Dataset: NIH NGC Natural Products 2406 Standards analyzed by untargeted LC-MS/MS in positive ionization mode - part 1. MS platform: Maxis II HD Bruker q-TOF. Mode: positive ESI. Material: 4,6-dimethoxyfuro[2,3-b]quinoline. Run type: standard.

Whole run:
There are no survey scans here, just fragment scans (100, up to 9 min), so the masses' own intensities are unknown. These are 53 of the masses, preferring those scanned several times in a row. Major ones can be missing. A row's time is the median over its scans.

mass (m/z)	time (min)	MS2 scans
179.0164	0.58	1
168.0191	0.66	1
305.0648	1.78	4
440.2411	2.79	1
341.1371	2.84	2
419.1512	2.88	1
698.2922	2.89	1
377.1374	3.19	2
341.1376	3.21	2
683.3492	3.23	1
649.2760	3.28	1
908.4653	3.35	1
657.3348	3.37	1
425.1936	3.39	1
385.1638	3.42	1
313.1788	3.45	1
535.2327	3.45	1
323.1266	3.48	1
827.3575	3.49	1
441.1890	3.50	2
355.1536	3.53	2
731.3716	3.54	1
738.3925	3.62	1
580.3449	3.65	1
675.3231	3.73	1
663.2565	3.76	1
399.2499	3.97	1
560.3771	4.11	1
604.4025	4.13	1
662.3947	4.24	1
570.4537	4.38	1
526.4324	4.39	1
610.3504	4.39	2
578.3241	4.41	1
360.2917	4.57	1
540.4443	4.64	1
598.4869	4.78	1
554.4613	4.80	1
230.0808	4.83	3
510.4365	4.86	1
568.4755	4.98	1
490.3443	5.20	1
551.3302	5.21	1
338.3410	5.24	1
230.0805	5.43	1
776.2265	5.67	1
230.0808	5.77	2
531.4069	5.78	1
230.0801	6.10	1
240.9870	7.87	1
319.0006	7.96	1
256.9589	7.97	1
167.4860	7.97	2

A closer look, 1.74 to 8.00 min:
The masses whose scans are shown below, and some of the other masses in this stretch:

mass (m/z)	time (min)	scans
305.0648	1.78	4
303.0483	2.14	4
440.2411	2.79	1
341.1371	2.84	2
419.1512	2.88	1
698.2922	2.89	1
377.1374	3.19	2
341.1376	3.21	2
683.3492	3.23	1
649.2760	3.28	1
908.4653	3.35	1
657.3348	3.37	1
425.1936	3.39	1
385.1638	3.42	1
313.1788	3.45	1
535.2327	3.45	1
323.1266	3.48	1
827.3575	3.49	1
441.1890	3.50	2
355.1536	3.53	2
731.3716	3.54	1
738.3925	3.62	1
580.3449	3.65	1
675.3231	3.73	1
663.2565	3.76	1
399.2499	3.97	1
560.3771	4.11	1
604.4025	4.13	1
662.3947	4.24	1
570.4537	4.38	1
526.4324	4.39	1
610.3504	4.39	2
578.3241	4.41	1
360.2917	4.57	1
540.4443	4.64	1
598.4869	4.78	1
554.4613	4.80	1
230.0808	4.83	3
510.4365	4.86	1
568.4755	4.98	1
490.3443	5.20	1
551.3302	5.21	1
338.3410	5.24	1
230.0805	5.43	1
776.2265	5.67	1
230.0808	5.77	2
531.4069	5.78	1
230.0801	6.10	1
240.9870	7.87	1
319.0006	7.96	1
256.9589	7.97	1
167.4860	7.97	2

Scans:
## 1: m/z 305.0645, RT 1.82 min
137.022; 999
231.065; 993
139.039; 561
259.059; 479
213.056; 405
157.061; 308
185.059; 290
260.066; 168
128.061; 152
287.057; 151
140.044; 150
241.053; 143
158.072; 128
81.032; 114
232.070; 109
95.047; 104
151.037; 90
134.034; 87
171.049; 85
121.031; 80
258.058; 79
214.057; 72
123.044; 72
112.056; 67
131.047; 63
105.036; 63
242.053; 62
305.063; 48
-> Tentatively Dihydrorobinetin, O=C1c2ccc(O)cc2OC(c2cc(O)c(O)c(O)c2)C1O (C15H12O7, [M+H]+). This scan alone may not settle the call.
Ranked candidates for C15H12O7 [M+H]+: 0.59 Dihydrorobinetin, O=C1c2ccc(O)cc2OC(c2cc(O)c(O)c(O)c2)C1O | 0.41 other
Annotated peaks: 305.063 C15H13O7+ precursor | 287.057 C15H11O6+ loss of H2O | 259.059 C14H11O5+ loss of CH2O2 | 231.065 C13H11O4+ loss of C2H2O3 | 213.056 C13H9O3+ loss of C2H4O4 | 185.059 C12H9O2+ loss of C3H4O5 | 151.037 C8H7O3+ loss of C7H6O4 | 139.039 C7H7O3+ loss of C8H6O4 | 137.022 C7H5O3+ loss of C8H8O4 | 123.044 C7H7O2+ loss of C8H6O5 | 95.047 C6H7O+ | 81.032 C5H5O+

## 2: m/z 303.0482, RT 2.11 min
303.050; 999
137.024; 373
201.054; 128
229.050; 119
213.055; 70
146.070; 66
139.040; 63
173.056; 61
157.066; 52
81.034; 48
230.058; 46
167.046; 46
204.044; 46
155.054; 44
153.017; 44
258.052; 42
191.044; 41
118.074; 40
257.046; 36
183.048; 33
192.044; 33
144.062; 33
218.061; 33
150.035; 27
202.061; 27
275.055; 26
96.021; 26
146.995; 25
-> The ion is C15H11O7+.
Annotated peaks: 303.050 C15H11O7+ precursor | 275.055 C14H11O6+ loss of CO | 257.046 C14H9O5+ loss of CH2O2 | 229.050 C13H9O4+ loss of C2H2O3 | 213.055 C13H9O3+ loss of C2H2O4 | 201.054 C12H9O3+ loss of C3H2O4 | 157.066 C11H9O+ loss of C4H2O6 | 153.017 C7H5O4+ loss of C8H6O3 | 139.040 C7H7O3+ loss of C8H4O4 | 137.024 C7H5O3+ loss of C8H6O4 | 81.034 C5H5O+

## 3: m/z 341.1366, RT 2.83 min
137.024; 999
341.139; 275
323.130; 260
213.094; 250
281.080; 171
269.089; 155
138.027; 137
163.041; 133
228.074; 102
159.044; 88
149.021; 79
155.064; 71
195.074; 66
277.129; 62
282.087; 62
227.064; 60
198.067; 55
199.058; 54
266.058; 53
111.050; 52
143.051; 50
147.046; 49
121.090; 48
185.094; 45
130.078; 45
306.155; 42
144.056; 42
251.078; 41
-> Likely formula C20H20O5 ([M+H]+, ion C20H21O5+).
Ranked candidates for C20H20O5 [M+H]+: 0.05 CC(C)=CCc1c(O)ccc(C=CC(=O)c2ccc(O)cc2O)c1O | 0.05 CC(C)=CCc1cc(C=CC(=O)c2ccc(O)cc2O)cc(O)c1O | 0.04 CC(C)=CCc1c(C=CC(=O)c2ccc(O)cc2O)ccc(O)c1O | 0.86 other
Annotated peaks: 341.139 C20H21O5+ precursor | 323.130 C20H19O4+ loss of H2O | 281.080 C17H13O4+ loss of C3H8O | 213.094 C14H13O2+ loss of C6H8O3 | 199.058 C9H11O5+ loss of C11H10 | 185.094 C13H13O+ loss of C7H8O4 | 159.044 C10H7O2+ loss of C10H14O3 | 147.046 C9H7O2+ loss of C11H14O3 | 137.024 C7H5O3+

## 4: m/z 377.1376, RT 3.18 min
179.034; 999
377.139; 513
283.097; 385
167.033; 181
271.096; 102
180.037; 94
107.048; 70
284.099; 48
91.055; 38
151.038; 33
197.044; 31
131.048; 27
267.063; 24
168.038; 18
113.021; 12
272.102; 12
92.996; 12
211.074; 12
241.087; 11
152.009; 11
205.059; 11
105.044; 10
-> Likely formula C23H20O5 ([M+H]+, ion C23H21O5+). Likely class: Diarylheptanoids.
Annotated peaks: 377.139 C23H21O5+ precursor | 283.097 C17H15O4+ loss of C6H6O | 271.096 C16H15O4+ loss of C7H6O | 179.034 C9H7O4+ loss of C14H14O | 167.033 C8H7O4+ | 107.048 C7H7O+

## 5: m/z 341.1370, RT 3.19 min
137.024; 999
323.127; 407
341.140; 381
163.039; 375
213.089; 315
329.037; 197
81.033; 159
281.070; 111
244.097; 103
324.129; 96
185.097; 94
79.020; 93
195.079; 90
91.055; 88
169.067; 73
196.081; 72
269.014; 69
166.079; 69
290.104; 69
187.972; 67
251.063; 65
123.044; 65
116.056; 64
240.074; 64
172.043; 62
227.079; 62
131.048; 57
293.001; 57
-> Likely formula C20H20O5 ([M+H]+, ion C20H21O5+).
Ranked candidates for C20H20O5 [M+H]+: 0.10 CC(C)=CCc1c(O)ccc(C=CC(=O)c2ccc(O)cc2O)c1O | 0.06 CC(C)=CCc1cc(C=CC(=O)c2ccc(O)cc2O)cc(O)c1O | 0.06 CC(C)=CCc1c(C=CC(=O)c2ccc(O)cc2O)ccc(O)c1O | 0.78 other
Annotated peaks: 341.140 C20H21O5+ precursor | 323.127 C20H19O4+ loss of H2O | 213.089 C14H13O2+ loss of C6H8O3 | 195.079 C14H11O+ loss of C6H10O4 | 185.097 C13H13O+ loss of C7H8O4 | 169.067 C12H9O+ loss of C8H12O4 | 163.039 C9H7O3+ loss of C11H14O2 | 137.024 C7H5O3+ | 131.048 C9H7O+ | 123.044 C7H7O2+ | 91.055 C7H7+ | 81.033 C5H5O+

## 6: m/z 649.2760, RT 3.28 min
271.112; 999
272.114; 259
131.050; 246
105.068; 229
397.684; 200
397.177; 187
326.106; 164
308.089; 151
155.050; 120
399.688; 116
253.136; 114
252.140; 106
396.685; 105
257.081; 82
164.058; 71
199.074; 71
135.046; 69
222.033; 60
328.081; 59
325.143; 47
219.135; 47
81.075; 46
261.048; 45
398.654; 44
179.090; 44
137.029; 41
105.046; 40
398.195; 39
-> Tentatively CC=CC=CC=CC(=O)OC1C(N2C(=O)CCC2C(=O)O)C2=C(C(=O)N(C(CCC(=O)O)C(=O)O)C2)C2(C)CCCC(C)(C)C12 (C33H42N2O10, [M+Na]+). This scan alone may not settle the call.
Ranked candidates for C33H42N2O10 [M+Na]+: 0.59 CC=CC=CC=CC(=O)OC1C(N2C(=O)CCC2C(=O)O)C2=C(C(=O)N(C(CCC(=O)O)C(=O)O)C2)C2(C)CCCC(C)(C)C12 | 0.41 other
Annotated peaks: 252.140 C17H18NO+ | 179.090 C7H15O5+ | 155.050 C11H7O+ | 135.046 C8H7O2+ | 131.050 C9H7O+

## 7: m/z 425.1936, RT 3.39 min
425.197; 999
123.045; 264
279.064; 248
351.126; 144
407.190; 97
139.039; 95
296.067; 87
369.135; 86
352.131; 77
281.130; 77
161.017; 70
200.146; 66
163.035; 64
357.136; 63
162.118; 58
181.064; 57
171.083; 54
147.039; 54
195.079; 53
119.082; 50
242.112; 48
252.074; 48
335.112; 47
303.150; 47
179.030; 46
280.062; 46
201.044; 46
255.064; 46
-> Best ion formula, uncertain: C25H29O6+.
Ranked candidates for C25H28O6 [M+H]+: 0.16 C=C(C)C(O)Cc1c(O)c(CC=C(C)C)cc2c1OCC(c1ccc(O)cc1O)C2=O | 0.11 C=C(C)C(O)Cc1cc2c(c(CC=C(C)C)c1O)OCC(c1ccc(O)cc1O)C2=O | 0.73 other
Annotated peaks: 425.197 C25H29O6+ precursor | 407.190 C25H27O5+ loss of H2O | 369.135 C21H21O6+ loss of C4H8 | 357.136 C20H21O6+ loss of C5H8 | 351.126 C21H19O5+ loss of C4H10O | 281.130 C22H17+ | 279.064 C17H11O4+ loss of C8H18O2 | 255.064 C15H11O4+ loss of C10H18O2 | 195.079 C14H11O+ | 181.064 C13H9O+ | 139.039 C7H7O3+ | 123.045 C7H7O2+

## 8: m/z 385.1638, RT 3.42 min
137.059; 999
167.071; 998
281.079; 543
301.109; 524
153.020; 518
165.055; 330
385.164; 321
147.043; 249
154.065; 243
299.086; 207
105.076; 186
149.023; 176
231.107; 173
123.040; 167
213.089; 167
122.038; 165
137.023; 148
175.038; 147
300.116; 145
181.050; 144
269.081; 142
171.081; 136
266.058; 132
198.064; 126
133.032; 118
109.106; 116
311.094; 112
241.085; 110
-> Best ion formula, uncertain: C22H25O6+.
Ranked candidates for C22H24O6 [M+H]+: 0.12 COc1cc(C2COc3c(ccc(O)c3CC=C(C)C)C2=O)c(OC)cc1O | 0.10 COc1cc(C2COc3cc(O)c(CC=C(C)C)cc3C2=O)c(OC)cc1O | 0.04 COc1ccc(C2COc3c(ccc(O)c3CC=C(C)C)C2=O)c(OC)c1O (in silico) | 0.74 other
Annotated peaks: 385.164 C22H25O6+ precursor | 311.094 C18H15O5+ loss of C4H10O | 301.109 C17H17O5+ loss of C5H8O | 281.079 C17H13O4+ loss of C5H12O2 | 269.081 C16H13O4+ loss of C6H12O2 | 241.085 C15H13O3+ loss of C7H12O3 | 213.089 C14H13O2+ loss of C8H12O4 | 181.050 C9H9O4+ | 175.038 C10H7O3+ | 171.081 C12H11O+ | 167.071 C9H11O3+ | 165.055 C9H9O3+ | 153.020 C7H5O4+ | 149.023 C8H5O3+ | 147.043 C9H7O2+ | 137.059 C8H9O2+ | 137.023 C7H5O3+

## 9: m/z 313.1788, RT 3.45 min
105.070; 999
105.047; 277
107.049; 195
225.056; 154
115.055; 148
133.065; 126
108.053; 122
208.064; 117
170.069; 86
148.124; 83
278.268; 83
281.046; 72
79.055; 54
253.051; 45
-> Best ion formula, uncertain: C20H25O3+.
Annotated peaks: 133.065 C9H9O+ loss of C11H16O2 | 115.055 C9H7+ loss of C11H18O3 | 107.049 C7H7O+ | 105.070 C8H9+ | 79.055 C6H7+

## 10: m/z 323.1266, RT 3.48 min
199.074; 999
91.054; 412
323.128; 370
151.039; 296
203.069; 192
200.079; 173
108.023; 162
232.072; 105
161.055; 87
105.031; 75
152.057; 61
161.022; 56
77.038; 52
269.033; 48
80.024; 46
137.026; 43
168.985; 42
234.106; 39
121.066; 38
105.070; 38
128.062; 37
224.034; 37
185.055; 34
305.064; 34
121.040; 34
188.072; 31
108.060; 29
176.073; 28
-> The ion is C20H19O4+.
Annotated peaks: 323.128 C20H19O4+ precursor | 203.069 C12H11O3+ loss of C8H8O | 199.074 C13H11O2+ loss of C7H8O2 | 161.022 C9H5O3+ loss of C11H14O | 151.039 C8H7O3+ loss of C12H12O | 91.054 C7H7+ | 77.038 C6H5+

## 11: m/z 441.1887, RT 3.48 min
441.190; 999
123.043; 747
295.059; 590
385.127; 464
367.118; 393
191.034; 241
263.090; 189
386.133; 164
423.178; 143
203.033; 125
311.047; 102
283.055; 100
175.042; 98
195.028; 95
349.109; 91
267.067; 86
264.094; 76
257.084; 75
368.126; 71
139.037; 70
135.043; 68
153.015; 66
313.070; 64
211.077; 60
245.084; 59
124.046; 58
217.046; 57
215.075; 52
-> Likely formula C25H28O7 ([M+H]+, ion C25H29O7+). Likely class: Isoflavonoids.
Ranked candidates for C25H28O7 [M+H]+: 0.09 CC(C)=CCc1c2c(c(O)c3c1OCC(c1ccc(O)cc1O)C3=O)CC(O)C(C)(C)O2 | 0.09 CC(C)=CCc1c(O)c2c(c3c1OC(C)(C)C(O)C3)OCC(c1ccc(O)cc1O)C2=O | 0.82 other
Annotated peaks: 441.190 C25H29O7+ precursor | 423.178 C25H27O6+ loss of H2O | 385.127 C21H21O7+ loss of C4H8 | 367.118 C21H19O6+ loss of C4H10O | 313.070 C17H13O6+ loss of C8H16O | 295.059 C17H11O5+ loss of C8H18O2 | 267.067 C16H11O4+ loss of C9H18O3 | 263.090 C14H15O5+ loss of C11H14O2 | 257.084 C15H13O4+ loss of C10H16O3 | 211.077 C14H11O2+ | 203.033 C11H7O4+ | 195.028 C9H7O5+ | 191.034 C10H7O4+ | 135.043 C8H7O2+ | 123.043 C7H7O2+

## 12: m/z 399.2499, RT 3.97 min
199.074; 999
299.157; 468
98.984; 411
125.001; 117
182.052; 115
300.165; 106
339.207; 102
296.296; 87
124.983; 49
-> Tentatively Tri(butoxyethyl)phosphate, CCCCOCCOP(=O)(OCCOCCCC)OCCOCCCC (C18H39O7P, [M+H]+). This scan alone may not settle the call.
Ranked candidates for C18H39O7P [M+H]+: 0.54 Tri(butoxyethyl)phosphate, CCCCOCCOP(=O)(OCCOCCCC)OCCOCCCC | 0.46 other
Annotated peaks: 125.001 C2H6O4P+ | 98.984 H4O4P+

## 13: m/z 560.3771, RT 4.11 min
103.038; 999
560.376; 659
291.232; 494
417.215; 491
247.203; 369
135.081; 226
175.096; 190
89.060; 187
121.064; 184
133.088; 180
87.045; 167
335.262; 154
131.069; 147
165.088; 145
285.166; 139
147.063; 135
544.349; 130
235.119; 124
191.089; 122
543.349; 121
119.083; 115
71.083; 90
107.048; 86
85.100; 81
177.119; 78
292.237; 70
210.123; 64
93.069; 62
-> [M+NH4]+ of C29H50O9; a weak lead is CCCCCCCCCc1ccc(OCCOCCOCCOCCOCCOCCOCC(=O)O)cc1 or something close to it.
Ranked candidates for C29H50O9 [M+NH4]+: 0.27 CCCCCCCCCc1ccc(OCCOCCOCCOCCOCCOCCOCC(=O)O)cc1 | 0.10 CCC(C)CCC(CC)c1ccc(OCCOCCOCCOCCOCCOCCOCC(=O)O)cc1 | 0.03 CCCCCCC(C)(C)c1ccc(OCCOCCOCCOCCOCCOCCOCC(=O)O)cc1 (in silico) | 0.60 other
Annotated peaks: 560.376 C29H54NO9+ precursor | 544.349 C28H50NO9+ loss of CH4 | 543.349 C29H51O9+ loss of NH3 | 417.215 C20H33O9+ loss of C9H21N | 335.262 C21H35O3+ | 291.232 C19H31O2+ | 285.166 C22H21+ | 247.203 C17H27O+ | 235.119 C10H19O6+ | 175.096 C8H15O4+ | 135.081 C9H11O+ | 131.069 C6H11O3+ | 121.064 C8H9O+ | 107.048 C7H7O+ | 103.038 C4H7O3+ | 93.069 C7H9+ | 89.060 C4H9O2+ | 87.045 C4H7O2+ | 85.100 C6H13+

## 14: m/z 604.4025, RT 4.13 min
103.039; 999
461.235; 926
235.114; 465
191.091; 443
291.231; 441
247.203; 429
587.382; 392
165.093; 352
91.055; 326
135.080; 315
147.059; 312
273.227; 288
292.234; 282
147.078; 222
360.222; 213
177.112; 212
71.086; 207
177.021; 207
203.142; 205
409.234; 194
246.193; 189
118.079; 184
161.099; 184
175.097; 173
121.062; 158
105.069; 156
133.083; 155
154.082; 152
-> Best ion formula, uncertain: C31H58NO10+. This scan alone may not settle the call.
Annotated peaks: 587.382 C31H55O10+ loss of NH3 | 461.235 C22H37O10+ loss of C9H21N | 291.231 C19H31O2+ | 235.114 C17H15O+ | 203.142 C14H19O+ | 191.091 C8H15O5+ | 177.112 C8H17O4+ | 175.097 C8H15O4+ | 165.093 C10H13O2+ | 135.080 C9H11O+ | 105.069 C8H9+ | 103.039 C4H7O3+ | 91.055 C7H7+ | 71.086 C5H11+

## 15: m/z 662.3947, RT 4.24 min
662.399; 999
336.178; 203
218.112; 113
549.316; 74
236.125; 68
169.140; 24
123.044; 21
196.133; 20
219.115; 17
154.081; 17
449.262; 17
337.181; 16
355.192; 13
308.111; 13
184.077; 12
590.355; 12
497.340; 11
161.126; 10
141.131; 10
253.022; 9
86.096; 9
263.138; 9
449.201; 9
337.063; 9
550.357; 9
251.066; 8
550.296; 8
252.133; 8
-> Enniatin B, CC(C)C1OC(=O)C(C(C)C)N(C)C(=O)C(C(C)C)OC(=O)C(C(C)C)N(C)C(=O)C(C(C)C)OC(=O)C(C(C)C)N(C)C1=O or a close isomer (C33H57N3O9, [M+Na]+). Likely class: Peptidomimetics.
Ranked candidates for C33H57N3O9 [M+Na]+: 0.30 Enniatin B, CC(C)C1OC(=O)C(C(C)C)N(C)C(=O)C(C(C)C)OC(=O)C(C(C)C)N(C)C(=O)C(C(C)C)OC(=O)C(C(C)C)N(C)C1=O | 0.70 other
Annotated peaks: 662.399 C33H57N3NaO9+ precursor | 184.077 C12H10NO+ | 154.081 C3H12N3O4+ | 123.044 C7H7O2+ | 86.096 C5H12N+

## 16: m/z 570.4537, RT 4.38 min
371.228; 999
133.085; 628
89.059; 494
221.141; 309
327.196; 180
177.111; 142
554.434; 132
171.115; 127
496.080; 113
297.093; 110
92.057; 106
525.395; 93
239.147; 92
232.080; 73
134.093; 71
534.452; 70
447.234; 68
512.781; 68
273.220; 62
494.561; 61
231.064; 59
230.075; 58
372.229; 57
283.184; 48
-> Best ion formula, uncertain: C29H64NO9+. This scan alone may not settle the call.
Annotated peaks: 525.395 C27H57O9+ loss of C2H7N | 371.228 C16H35O9+ loss of C13H29N | 273.220 C19H29O+ | 239.147 C10H23O6+ | 177.111 C8H17O4+ | 133.085 C6H13O3+ | 89.059 C4H9O2+

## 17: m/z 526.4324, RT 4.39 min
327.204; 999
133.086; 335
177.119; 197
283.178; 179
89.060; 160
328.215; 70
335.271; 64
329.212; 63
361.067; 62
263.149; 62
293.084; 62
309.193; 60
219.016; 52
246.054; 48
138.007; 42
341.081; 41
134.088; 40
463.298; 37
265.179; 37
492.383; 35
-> Likely formula C27H56O8 ([M+NH4]+, ion C27H60NO8+). This scan alone may not settle the call.
Ranked candidates for C27H56O8 [M+NH4]+: 0.07 CCCCCCCCCCCCCOCCOCCOCCOCCOCCOCCOCCO | 0.05 CCCCCCCCCCCC(C)OCCOCCOCCOCCOCCOCCOCCO (in silico) | 0.88 other
Annotated peaks: 327.204 C14H31O8+ loss of C13H29N | 263.149 C12H23O6+

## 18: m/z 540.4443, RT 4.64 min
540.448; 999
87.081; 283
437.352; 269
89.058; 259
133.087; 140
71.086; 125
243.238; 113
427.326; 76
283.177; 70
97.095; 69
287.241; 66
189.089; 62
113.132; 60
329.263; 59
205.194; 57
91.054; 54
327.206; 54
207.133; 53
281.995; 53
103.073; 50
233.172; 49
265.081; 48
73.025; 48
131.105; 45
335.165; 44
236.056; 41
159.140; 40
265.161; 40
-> The ion is C28H62NO8+. This scan alone may not settle the call.

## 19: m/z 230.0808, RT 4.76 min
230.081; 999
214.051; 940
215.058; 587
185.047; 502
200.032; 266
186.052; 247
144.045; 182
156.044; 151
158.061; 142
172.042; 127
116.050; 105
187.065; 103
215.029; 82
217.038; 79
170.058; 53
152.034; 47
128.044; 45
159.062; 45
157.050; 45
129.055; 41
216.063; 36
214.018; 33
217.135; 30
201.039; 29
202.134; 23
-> Likely formula C13H11NO3 ([M+H]+, ion C13H12NO3+). Likely class: Quinolines and derivatives.
Ranked candidates for C13H11NO3 [M+H]+: 0.06 Pteleine, COc1ccc2nc3occc3c(OC)c2c1 | 0.04 gamma-Fagarine, COc1c2ccoc2nc2c(OC)cccc12 | 0.90 other
Annotated peaks: 230.081 C13H12NO3+ precursor | 214.051 C12H8NO3+ loss of CH4 | 200.032 C11H6NO3+ loss of C2H6 | 158.061 C10H8NO+ loss of C3H4O2 | 156.044 C10H6NO+ loss of C3H6O2 | 152.034 C7H6NO3+ loss of C6H6 | 144.045 C9H6NO+ loss of C4H6O2 | 116.050 C8H6N+ loss of C5H6O3

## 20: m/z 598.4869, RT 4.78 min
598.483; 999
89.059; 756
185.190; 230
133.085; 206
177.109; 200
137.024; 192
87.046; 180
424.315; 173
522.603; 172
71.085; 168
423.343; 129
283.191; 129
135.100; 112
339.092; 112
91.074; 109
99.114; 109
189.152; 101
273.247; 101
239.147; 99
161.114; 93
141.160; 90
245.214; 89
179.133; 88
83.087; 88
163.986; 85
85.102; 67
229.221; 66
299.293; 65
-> Likely formula C31H64O9 ([M+NH4]+, ion C31H68NO9+). Likely class: Organooxygen compounds.
Ranked candidates for C31H64O9 [M+NH4]+: 0.44 CCCCCCCCCCCCCCCOCCOCCOCCOCCOCCOCCOCCOCCO | 0.07 CCCCCCCCCCOCCOCCOCCOCCOCCOCCOCCOCCOCCCCC | 0.04 CCCCCCCCOCCOCCOCCOCCOCCOCCOCCOCCOCCCCCCC | 0.45 other
Annotated peaks: 598.483 C31H68NO9+ precursor | 299.293 C19H39O2+ | 283.191 C16H27O4+ | 239.147 C10H23O6+ | 185.190 C12H25O+ | 137.024 C7H5O3+ | 135.100 C6H15O3+ | 91.074 C4H11O2+ | 85.102 C6H13+ | 83.087 C6H11+ | 71.085 C5H11+

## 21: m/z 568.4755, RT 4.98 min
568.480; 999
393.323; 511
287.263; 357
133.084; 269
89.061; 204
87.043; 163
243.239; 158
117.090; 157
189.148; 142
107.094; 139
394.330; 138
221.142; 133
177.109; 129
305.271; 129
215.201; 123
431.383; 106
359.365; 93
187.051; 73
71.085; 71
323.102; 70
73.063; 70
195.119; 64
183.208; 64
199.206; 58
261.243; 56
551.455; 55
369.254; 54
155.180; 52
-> Best ion formula, uncertain: C30H66NO8+.
Annotated peaks: 568.480 C30H66NO8+ precursor | 551.455 C30H63O8+ loss of NH3 | 393.323 C21H45O6+ loss of C9H21NO2 | 305.271 C17H37O4+ | 261.243 C15H33O3+ | 215.201 C13H27O2+ | 199.206 C13H27O+ | 195.119 C15H15+ | 189.148 C10H21O3+ | 155.180 C11H23+ | 117.090 C6H13O2+ | 87.043 C4H7O2+ | 73.063 C4H9O+ | 71.085 C5H11+

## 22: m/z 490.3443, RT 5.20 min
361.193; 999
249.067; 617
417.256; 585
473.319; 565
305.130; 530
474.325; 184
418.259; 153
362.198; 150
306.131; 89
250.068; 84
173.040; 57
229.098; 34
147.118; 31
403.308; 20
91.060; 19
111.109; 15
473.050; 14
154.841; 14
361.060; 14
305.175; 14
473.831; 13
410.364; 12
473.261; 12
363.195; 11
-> Best ion formula, uncertain: C29H49NO3P+. Likely class: Benzene and substituted derivatives.
Annotated peaks: 473.319 C29H46O3P+ loss of NH3 | 417.256 C25H38O3P+ loss of C4H11N | 361.193 C21H30O3P+ loss of C8H19N | 305.130 C17H22O3P+ loss of C12H27N | 249.067 C13H14O3P+

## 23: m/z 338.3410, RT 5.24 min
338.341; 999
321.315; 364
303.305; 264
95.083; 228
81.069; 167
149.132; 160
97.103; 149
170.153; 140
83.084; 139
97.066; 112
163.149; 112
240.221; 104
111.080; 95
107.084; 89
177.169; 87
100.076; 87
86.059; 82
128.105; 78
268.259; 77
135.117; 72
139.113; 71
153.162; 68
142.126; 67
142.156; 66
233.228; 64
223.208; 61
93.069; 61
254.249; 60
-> A weak lead: FA 22:1 amide, C22H43NO, [M+H]+.
Annotated peaks: 338.341 C22H44NO+ precursor | 321.315 C22H41O+ loss of NH3 | 303.305 C22H39+ loss of H2O + NH3 | 254.249 C16H32NO+ loss of C6H12 | 223.208 C15H27O+ loss of C7H17N | 170.153 C10H20NO+ loss of C12H24 | 163.149 C12H19+ | 153.162 C11H21+ loss of C11H23NO | 149.132 C11H17+ | 139.113 C9H15O+ loss of C13H29N | 135.117 C10H15+ | 128.105 C7H14NO+ | 111.080 C7H11O+ | 107.084 C8H11+ | 100.076 C5H10NO+ | 97.103 C7H13+ | 97.066 C6H9O+ | 93.069 C7H9+ | 86.059 C4H8NO+ | 83.084 C6H11+ | 81.069 C6H9+

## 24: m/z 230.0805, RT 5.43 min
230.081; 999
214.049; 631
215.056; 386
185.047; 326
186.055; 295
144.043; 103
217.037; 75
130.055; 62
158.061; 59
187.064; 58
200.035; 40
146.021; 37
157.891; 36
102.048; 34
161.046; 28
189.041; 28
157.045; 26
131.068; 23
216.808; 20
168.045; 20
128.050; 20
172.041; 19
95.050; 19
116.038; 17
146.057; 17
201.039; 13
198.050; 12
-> Likely formula C13H11NO3 ([M+H]+, ion C13H12NO3+). Likely class: Quinolines and derivatives.
Ranked candidates for C13H11NO3 [M+H]+: 0.07 Pteleine, COc1ccc2nc3occc3c(OC)c2c1 | 0.04 gamma-Fagarine, COc1c2ccoc2nc2c(OC)cccc12 | 0.89 other
Annotated peaks: 230.081 C13H12NO3+ precursor | 214.049 C12H8NO3+ loss of CH4 | 200.035 C11H6NO3+ loss of C2H6 | 186.055 C11H8NO2+ loss of C2H4O | 158.061 C10H8NO+ loss of C3H4O2 | 144.043 C9H6NO+ loss of C4H6O2

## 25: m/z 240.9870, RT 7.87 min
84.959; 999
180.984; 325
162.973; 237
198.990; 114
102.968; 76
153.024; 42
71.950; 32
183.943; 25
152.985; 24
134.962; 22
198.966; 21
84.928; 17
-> Reads as inorganic or metal-containing ion.

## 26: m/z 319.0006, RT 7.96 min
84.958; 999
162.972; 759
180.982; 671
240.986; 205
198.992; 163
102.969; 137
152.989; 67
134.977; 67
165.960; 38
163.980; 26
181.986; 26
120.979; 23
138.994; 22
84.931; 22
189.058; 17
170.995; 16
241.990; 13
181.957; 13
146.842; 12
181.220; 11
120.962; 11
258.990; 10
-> Reads as inorganic or metal-containing ion.

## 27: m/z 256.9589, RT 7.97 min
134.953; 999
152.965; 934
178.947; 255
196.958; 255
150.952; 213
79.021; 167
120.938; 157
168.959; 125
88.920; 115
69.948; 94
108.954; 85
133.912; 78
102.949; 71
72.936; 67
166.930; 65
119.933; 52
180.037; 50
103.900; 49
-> Reads as inorganic or metal-containing ion.

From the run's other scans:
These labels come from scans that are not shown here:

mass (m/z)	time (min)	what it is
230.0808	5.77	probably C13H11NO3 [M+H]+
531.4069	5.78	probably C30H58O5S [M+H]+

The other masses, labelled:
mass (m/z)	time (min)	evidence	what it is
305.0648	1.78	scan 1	tentatively Dihydrorobinetin, C15H12O7 [M+H]+
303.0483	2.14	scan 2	C15H11O7+
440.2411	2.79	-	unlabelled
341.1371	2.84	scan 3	probably C20H20O5 [M+H]+
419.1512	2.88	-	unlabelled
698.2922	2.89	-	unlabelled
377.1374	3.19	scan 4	probably C23H20O5 [M+H]+
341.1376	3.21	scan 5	probably C20H20O5 [M+H]+
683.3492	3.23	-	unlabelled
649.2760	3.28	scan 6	tentatively CC=CC=CC=CC(=O)OC1C(N2C(=O)CCC2C(=O)O)C2=C(C(=O)N(C(CCC(=O)O)C(=O)O)C2)C2(C)CCCC(C)(C)C12, C33H42N2O10 [M+Na]+
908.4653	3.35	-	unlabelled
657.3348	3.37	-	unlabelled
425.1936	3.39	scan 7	tentatively C25H29O6+
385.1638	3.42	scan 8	tentatively C22H25O6+
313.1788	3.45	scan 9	tentatively C20H25O3+
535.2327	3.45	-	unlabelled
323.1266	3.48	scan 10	C20H19O4+
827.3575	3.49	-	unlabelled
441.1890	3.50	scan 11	probably C25H28O7 [M+H]+
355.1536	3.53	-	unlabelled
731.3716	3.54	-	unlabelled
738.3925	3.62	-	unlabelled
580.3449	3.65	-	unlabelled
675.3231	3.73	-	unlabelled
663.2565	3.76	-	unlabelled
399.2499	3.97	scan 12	tentatively Tri(butoxyethyl)phosphate, C18H39O7P [M+H]+, usually a lab contaminant
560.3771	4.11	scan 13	tentatively CCCCCCCCCc1ccc(OCCOCCOCCOCCOCCOCCOCC(=O)O)cc1 or an isomer, C29H50O9 [M+NH4]+, usually a lab contaminant
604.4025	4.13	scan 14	tentatively C31H58NO10+
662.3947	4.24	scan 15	Enniatin B or an isomer, C33H57N3O9 [M+Na]+
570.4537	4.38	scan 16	tentatively C29H64NO9+
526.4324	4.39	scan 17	probably C27H56O8 [M+NH4]+
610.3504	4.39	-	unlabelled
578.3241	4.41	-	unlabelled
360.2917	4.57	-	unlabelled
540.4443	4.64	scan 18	probably C28H62NO8+
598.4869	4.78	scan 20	probably C31H64O9 [M+NH4]+
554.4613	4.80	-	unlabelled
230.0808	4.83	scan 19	probably C13H11NO3 [M+H]+
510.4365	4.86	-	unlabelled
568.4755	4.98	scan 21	tentatively C30H66NO8+
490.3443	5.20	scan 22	tentatively C29H49NO3P+
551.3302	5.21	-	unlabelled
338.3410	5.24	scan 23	tentatively FA 22:1 amide, C22H43NO [M+H]+, usually a lab contaminant
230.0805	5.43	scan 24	probably C13H11NO3 [M+H]+
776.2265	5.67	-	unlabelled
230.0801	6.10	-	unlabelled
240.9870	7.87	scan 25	probably an inorganic or metal-containing ion
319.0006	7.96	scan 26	probably an inorganic or metal-containing ion
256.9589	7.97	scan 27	probably an inorganic or metal-containing ion
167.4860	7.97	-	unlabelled